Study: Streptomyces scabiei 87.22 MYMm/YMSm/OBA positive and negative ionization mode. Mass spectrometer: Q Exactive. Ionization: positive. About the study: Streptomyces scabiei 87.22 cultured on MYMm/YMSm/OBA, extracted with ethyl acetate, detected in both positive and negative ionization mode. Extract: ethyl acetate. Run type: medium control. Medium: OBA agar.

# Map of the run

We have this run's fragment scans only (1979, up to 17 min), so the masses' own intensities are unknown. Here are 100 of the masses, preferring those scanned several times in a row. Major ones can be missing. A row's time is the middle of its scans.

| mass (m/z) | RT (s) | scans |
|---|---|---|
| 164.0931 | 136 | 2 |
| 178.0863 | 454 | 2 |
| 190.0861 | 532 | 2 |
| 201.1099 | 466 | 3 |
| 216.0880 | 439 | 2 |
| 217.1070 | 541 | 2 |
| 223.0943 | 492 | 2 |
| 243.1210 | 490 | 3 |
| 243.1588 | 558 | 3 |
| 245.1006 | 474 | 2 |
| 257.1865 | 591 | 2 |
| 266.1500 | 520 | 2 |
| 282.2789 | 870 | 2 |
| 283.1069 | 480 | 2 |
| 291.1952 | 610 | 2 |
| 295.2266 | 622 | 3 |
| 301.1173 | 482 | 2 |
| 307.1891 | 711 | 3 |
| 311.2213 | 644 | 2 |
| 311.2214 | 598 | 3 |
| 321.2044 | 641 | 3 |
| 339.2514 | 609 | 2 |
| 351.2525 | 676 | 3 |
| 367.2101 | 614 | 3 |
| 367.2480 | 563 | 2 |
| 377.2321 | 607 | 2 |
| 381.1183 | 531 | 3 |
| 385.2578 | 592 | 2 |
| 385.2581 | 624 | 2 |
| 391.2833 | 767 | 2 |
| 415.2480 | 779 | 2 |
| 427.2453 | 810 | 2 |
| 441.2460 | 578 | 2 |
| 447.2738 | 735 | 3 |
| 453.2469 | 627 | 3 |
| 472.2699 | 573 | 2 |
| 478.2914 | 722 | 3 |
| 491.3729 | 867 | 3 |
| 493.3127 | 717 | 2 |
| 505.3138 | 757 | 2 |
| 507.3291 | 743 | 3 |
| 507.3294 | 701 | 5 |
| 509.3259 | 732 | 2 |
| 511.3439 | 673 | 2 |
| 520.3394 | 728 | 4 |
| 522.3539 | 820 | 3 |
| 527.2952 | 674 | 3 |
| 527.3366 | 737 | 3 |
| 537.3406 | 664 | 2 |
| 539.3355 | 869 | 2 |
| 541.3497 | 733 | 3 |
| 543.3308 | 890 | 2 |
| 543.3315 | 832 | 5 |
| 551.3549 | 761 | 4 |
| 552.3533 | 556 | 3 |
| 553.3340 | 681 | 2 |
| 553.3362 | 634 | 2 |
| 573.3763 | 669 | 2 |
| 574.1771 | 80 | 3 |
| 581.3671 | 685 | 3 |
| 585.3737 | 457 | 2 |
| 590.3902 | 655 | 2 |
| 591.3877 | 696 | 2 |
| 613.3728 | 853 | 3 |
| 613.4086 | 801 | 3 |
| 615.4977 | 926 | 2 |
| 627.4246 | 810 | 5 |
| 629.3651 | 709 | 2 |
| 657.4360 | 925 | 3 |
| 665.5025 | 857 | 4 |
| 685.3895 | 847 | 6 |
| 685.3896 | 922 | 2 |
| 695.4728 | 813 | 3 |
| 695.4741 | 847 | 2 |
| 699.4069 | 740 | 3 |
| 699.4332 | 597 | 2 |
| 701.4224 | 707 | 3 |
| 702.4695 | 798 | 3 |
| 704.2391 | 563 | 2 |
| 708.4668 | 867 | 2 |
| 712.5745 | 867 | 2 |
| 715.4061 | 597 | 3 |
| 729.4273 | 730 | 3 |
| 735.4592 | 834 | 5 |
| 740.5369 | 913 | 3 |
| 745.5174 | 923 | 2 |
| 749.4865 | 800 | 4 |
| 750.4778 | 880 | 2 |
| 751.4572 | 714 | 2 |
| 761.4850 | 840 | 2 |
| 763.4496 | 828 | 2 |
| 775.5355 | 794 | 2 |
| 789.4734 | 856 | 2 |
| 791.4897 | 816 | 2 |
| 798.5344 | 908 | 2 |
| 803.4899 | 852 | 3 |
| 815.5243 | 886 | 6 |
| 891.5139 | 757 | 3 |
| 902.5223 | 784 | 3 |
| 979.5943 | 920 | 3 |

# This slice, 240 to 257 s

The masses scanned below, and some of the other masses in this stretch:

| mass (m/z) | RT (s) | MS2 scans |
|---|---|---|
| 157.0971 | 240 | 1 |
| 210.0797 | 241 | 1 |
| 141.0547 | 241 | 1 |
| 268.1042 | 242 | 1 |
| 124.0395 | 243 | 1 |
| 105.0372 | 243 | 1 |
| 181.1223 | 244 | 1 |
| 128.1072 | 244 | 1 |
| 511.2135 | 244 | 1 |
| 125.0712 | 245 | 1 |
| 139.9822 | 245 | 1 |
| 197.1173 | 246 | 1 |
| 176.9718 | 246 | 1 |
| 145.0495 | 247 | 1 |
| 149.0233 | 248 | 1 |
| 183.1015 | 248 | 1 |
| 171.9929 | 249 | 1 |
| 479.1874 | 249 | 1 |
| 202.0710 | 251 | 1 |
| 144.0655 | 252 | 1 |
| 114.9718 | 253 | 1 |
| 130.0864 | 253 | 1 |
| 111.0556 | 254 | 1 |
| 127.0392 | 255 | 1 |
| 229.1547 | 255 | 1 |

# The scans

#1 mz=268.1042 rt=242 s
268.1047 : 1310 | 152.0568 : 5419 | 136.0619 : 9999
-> [M+H]+ of C10H13N5O4; best candidate, uncertain: Adenosine, Nc1ncnc2c1ncn2C1OC(CO)C(O)C1O. Class: Purine nucleosides.
Chance of each structure for C10H13N5O4 [M+H]+:
  Adenosine, Nc1ncnc2c1ncn2C1OC(CO)C(O)C1O, p=67%
  other, p=33%
Peak assignments:
  136.0619 C5H6N5+
  152.0568 C5H6N5O+
  268.1047 C10H14N5O4+ (precursor)

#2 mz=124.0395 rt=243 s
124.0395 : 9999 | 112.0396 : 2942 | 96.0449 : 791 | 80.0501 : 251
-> Ion formula C6H6NO2+; adduct and structure open.
Peak assignments:
  80.0501 C5H6N+ (loss of CO2)
  96.0449 C5H6NO+ (loss of CO)
  124.0395 C6H6NO2+ (precursor)

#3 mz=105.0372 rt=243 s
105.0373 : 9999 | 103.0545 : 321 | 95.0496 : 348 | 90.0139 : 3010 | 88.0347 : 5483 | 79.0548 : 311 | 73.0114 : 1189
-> Ion C4H9OS+, likely [M+H]+ of C4H8OS; structure open.
Peak assignments:
  73.0114 C3H5S+ (loss of CH4O)
  105.0373 C4H9OS+ (precursor)

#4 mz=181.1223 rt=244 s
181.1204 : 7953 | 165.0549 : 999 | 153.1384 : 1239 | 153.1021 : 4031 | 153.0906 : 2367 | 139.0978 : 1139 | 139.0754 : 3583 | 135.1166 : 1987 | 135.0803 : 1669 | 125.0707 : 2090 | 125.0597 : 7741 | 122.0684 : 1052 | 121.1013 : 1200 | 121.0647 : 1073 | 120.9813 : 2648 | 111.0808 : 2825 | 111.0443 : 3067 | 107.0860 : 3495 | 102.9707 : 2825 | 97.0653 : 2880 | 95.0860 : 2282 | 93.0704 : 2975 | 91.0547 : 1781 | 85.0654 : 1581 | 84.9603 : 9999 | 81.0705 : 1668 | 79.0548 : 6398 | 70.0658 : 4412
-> Precursor loses C2H4 to 153.0906, C3H6 to 139.0754, CH2O2 to 135.1166, C4H8 to 125.0597. Fragments with one fitting formula: 153.1021 C8H13N2O+, 135.0803 C9H11O+, 125.0707 C6H9N2O+, 125.0597 C7H9O2+, 121.1013 C9H13+, 121.0647 C8H9O+, 111.0808 C7H11O+, 111.0443 C6H7O2+, 107.0860 C8H11+, 97.0653 C6H9O+, 95.0860 C7H11+, 93.0704 C7H9+, 91.0547 C7H7+, 85.0654 C5H9O+, 81.0705 C6H9+, 79.0548 C6H7+. Formula: undetermined. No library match.

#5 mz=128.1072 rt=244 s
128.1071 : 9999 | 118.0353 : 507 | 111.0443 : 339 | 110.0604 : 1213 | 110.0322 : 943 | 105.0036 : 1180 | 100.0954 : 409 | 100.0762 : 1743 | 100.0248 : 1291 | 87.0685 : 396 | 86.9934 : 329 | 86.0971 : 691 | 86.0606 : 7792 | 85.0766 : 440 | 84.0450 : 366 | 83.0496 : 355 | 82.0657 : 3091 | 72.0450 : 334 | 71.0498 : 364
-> Ion formula C7H14NO+; adduct and structure open.
Peak assignments:
  71.0498 C4H7O+ (loss of C3H7N)
  72.0450 C3H6NO+ (loss of C4H8)
  82.0657 C5H8N+ (loss of C2H6O)
  83.0496 C5H7O+ (loss of C2H7N)
  84.0450 C4H6NO+ (loss of C3H8)
  86.0606 C4H8NO+ (loss of C3H6)
  86.0971 C5H12N+ (loss of C2H2O)
  100.0762 C5H10NO+ (loss of C2H4)
  128.1071 C7H14NO+ (precursor)

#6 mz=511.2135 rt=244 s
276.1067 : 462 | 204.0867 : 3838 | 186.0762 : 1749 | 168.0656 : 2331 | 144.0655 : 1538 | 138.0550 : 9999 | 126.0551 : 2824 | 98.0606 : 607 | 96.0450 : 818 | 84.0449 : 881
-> Ion formula C20H35N2O13+; adduct and structure open. Class: Organooxygen compounds.
Peak assignments:
  84.0449 C4H6NO+
  96.0450 C5H6NO+
  98.0606 C5H8NO+
  126.0551 C6H8NO2+
  138.0550 C7H8NO2+
  144.0655 C6H10NO3+
  168.0656 C8H10NO3+
  186.0762 C8H12NO4+
  204.0867 C8H14NO5+

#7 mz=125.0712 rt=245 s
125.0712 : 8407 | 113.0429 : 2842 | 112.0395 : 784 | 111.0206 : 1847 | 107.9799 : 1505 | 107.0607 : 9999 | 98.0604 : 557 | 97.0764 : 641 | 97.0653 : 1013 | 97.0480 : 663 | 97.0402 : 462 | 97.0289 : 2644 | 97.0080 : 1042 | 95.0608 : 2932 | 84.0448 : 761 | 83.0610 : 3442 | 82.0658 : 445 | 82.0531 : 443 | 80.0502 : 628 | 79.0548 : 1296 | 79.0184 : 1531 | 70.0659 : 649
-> Ion C6H9N2O+, likely [M+H]+ of C6H8N2O; structure open.
Chance of each structure for C6H8N2O [M+H]+:
  2-pyrazin-2-ylethanol, OCCc1cnccn1, p=49%
  3-(1H-imidazol-5-yl)prop-2-en-1-ol, OCC=Cc1cnc[nH]1, p=8%
  other, p=43%
Peak assignments:
  70.0659 C4H8N+ (loss of C2HNO)
  79.0184 C5H3O+ (loss of CH6N2)
  80.0502 C5H6N+ (loss of CH3NO)
  82.0658 C5H8N+ (loss of HNCO)
  83.0610 C4H7N2+ (loss of C2H2O)
  84.0448 C4H6NO+ (loss of C2H3N)
  95.0608 C5H7N2+ (loss of CH2O)
  97.0402 C4H5N2O+ (loss of C2H4)
  97.0764 C5H9N2+ (loss of CO)
  98.0604 C5H8NO+ (loss of HCN)
  107.0607 C6H7N2+ (loss of H2O)
  125.0712 C6H9N2O+ (precursor)

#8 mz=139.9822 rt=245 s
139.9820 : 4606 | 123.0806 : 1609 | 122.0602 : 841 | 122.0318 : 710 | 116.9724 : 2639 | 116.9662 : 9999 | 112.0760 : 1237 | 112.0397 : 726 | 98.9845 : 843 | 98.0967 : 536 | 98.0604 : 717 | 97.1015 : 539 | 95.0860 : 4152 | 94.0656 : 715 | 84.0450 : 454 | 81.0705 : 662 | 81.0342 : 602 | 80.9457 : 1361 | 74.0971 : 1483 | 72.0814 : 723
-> Formula: undetermined. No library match.

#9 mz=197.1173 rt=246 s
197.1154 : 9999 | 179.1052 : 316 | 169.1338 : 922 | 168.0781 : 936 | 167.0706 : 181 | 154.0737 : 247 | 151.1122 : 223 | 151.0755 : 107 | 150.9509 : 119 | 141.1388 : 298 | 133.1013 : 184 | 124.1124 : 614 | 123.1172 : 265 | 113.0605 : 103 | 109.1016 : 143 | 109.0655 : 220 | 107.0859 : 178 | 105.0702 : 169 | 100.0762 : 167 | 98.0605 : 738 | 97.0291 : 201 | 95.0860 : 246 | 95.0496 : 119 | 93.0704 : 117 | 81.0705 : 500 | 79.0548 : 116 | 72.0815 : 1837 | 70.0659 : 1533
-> Precursor loses CH2O2 to 151.1122, CH2O2 + H2O to 133.1013, C2H2O3 to 123.1172. Fragments with one fitting formula: 167.0706 C9H11O3+, 151.1122 C10H15O+, 133.1013 C10H13+, 124.1124 C8H14N+, 123.1172 C9H15+, 109.1016 C8H13+, 109.0655 C7H9O+, 107.0859 C8H11+, 105.0702 C8H9+, 95.0860 C7H11+, 95.0496 C6H7O+, 93.0704 C7H9+, 81.0705 C6H9+, 79.0548 C6H7+. Formula: undetermined. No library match.

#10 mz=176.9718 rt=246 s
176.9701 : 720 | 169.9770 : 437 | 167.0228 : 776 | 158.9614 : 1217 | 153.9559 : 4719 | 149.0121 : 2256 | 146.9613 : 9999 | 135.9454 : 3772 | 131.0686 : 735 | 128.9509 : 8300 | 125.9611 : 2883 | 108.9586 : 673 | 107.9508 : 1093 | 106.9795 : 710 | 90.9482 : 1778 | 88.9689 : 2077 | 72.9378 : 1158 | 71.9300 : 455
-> Reads as inorganic or metal-containing ion.

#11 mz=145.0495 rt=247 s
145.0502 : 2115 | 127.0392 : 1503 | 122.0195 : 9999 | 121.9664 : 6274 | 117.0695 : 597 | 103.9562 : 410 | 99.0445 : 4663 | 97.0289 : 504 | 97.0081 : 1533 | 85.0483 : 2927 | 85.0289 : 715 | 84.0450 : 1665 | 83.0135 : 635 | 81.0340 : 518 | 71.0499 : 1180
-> Ion formula C6H9O4+; adduct and structure open. Some main peaks are unassigned, so the spectrum may be mixed.

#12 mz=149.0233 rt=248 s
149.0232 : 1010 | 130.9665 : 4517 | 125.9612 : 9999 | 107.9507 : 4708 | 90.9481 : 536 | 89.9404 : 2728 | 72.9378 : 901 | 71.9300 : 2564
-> Reads as inorganic or metal-containing ion.

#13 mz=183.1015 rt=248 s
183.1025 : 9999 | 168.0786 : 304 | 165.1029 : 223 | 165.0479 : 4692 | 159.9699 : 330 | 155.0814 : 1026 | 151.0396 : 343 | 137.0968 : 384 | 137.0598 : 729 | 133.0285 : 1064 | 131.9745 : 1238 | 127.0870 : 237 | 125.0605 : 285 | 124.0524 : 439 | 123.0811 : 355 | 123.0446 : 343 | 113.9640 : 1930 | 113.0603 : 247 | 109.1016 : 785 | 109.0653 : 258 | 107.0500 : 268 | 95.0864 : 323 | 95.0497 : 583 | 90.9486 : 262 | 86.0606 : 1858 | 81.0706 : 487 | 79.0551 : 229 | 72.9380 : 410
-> Ion formula C10H15O3+; adduct and structure open. Some main peaks are unassigned, so the spectrum may be mixed.

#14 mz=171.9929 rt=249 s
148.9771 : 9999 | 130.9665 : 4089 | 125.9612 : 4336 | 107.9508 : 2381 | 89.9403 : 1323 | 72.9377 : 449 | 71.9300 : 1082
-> Reads as inorganic or metal-containing ion.

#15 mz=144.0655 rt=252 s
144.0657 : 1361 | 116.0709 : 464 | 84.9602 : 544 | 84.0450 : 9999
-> Ion formula C6H10NO3+; adduct and structure open. Class: Carboxylic acids and derivatives.
Chance of each structure:
  Methyl L-pyroglutamate, COC(=O)C1CCC(O)=N1 as [M+H]+, p=19%
  Glutamic acid gamma methyl ester, COC(=O)CCC(N)C(=O)O as [M+H-H2O]+, p=5%
  methyl glutamate, COC(=O)C(N)CCC(=O)O as [M+H-H2O]+, p=4%
  other, p=72%
Peak assignments:
  84.0450 C4H6NO+ (loss of C2H4O2)
  116.0709 C5H10NO2+ (loss of CO)
  144.0657 C6H10NO3+ (precursor)

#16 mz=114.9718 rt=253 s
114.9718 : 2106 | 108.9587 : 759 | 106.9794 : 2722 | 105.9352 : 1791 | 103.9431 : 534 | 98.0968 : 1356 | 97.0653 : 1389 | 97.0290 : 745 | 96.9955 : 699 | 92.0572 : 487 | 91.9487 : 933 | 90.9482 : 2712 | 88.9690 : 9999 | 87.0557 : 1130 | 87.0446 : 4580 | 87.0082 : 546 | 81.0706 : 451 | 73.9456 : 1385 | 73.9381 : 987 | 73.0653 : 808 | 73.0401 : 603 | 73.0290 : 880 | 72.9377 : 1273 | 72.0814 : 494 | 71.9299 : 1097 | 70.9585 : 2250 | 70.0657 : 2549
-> Formula: undetermined. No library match.

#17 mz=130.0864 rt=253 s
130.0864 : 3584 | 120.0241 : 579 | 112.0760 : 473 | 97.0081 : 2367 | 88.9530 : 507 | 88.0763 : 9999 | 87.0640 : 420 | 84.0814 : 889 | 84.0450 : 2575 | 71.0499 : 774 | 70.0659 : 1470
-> Ion C6H12NO2+, likely [M+H]+ of C6H11NO2; structure open.
Peak assignments:
  70.0659 C4H8N+ (loss of C2H4O2)
  71.0499 C4H7O+ (loss of C2H5NO)
  84.0450 C4H6NO+ (loss of C2H6O)
  84.0814 C5H10N+ (loss of CH2O2)
  88.0763 C4H10NO+ (loss of C2H2O)
  112.0760 C6H10NO+ (loss of H2O)
  130.0864 C6H12NO2+ (precursor)

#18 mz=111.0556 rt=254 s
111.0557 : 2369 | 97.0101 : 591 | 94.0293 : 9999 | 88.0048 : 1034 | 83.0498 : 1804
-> Ion C5H7N2O+, likely [M+H]+ of C5H6N2O; structure open.
Peak assignments:
  94.0293 C5H4NO+ (loss of NH3)
  111.0557 C5H7N2O+ (precursor)

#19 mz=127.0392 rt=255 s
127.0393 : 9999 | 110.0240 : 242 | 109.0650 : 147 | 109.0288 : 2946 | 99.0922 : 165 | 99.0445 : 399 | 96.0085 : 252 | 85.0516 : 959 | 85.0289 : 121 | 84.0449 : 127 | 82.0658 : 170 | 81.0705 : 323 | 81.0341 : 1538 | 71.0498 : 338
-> Ion formula C6H7O3+; adduct and structure open.
Peak assignments:
  71.0498 C4H7O+ (loss of C2O2)
  81.0341 C5H5O+ (loss of CH2O2)
  85.0289 C4H5O2+ (loss of C2H2O)
  99.0445 C5H7O2+ (loss of CO)
  109.0288 C6H5O2+ (loss of H2O)
  127.0393 C6H7O3+ (precursor)

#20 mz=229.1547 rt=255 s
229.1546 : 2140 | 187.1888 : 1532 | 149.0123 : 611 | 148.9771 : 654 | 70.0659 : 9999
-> Ion C11H21N2O3+, likely [M+H]+ of C11H20N2O3; structure open.
Chance of each structure for C11H20N2O3 [M+H]+:
  Pro-ile, CCC(C)C(NC(=O)C1CCCN1)C(=O)O, p=11%
  other, p=89%
Peak assignments:
  70.0659 C4H8N+
  229.1546 C11H21N2O3+ (precursor)

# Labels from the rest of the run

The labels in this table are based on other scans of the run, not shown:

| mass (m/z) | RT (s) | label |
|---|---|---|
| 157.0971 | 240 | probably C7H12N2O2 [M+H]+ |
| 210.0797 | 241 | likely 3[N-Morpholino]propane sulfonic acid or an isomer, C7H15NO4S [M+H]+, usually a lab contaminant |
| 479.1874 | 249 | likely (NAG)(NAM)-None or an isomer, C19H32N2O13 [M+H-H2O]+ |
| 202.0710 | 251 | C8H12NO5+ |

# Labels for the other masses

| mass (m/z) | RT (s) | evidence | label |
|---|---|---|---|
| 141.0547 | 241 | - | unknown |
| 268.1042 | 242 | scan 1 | tentatively Adenosine, C10H13N5O4 [M+H]+ |
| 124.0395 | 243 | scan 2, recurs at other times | C6H6NO2+ (perhaps background, or a peak's tail) |
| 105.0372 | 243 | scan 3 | probably C4H8OS [M+H]+ |
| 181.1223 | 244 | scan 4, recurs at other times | unknown (perhaps background, or a peak's tail) |
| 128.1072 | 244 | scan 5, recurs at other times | C7H14NO+ (perhaps background, or a peak's tail) |
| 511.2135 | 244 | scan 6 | C20H35N2O13+ |
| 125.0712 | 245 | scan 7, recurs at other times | probably C6H8N2O [M+H]+ (perhaps background, or a peak's tail) |
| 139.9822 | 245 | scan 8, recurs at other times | unknown (perhaps background, or a peak's tail) |
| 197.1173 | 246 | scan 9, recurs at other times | unknown (perhaps background, or a peak's tail) |
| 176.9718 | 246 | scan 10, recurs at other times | probably an inorganic or metal-containing ion (perhaps background, or a peak's tail) |
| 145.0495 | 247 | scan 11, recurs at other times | probably C6H9O4+ (the spectrum may be mixed) (perhaps background, or a peak's tail) |
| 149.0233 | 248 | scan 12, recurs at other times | probably an inorganic or metal-containing ion (perhaps background, or a peak's tail) |
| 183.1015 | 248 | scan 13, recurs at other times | probably C10H15O3+ (the spectrum may be mixed) (perhaps background, or a peak's tail) |
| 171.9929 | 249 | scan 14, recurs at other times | probably an inorganic or metal-containing ion (perhaps background, or a peak's tail) |
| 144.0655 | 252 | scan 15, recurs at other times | C6H10NO3+ (perhaps background, or a peak's tail) |
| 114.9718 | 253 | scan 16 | unknown |
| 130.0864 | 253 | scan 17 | probably C6H11NO2 [M+H]+ |
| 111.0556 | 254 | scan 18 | probably C5H6N2O [M+H]+ |
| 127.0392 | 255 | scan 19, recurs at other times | C6H7O3+ (perhaps background, or a peak's tail) |
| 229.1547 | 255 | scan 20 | probably C11H20N2O3 [M+H]+ |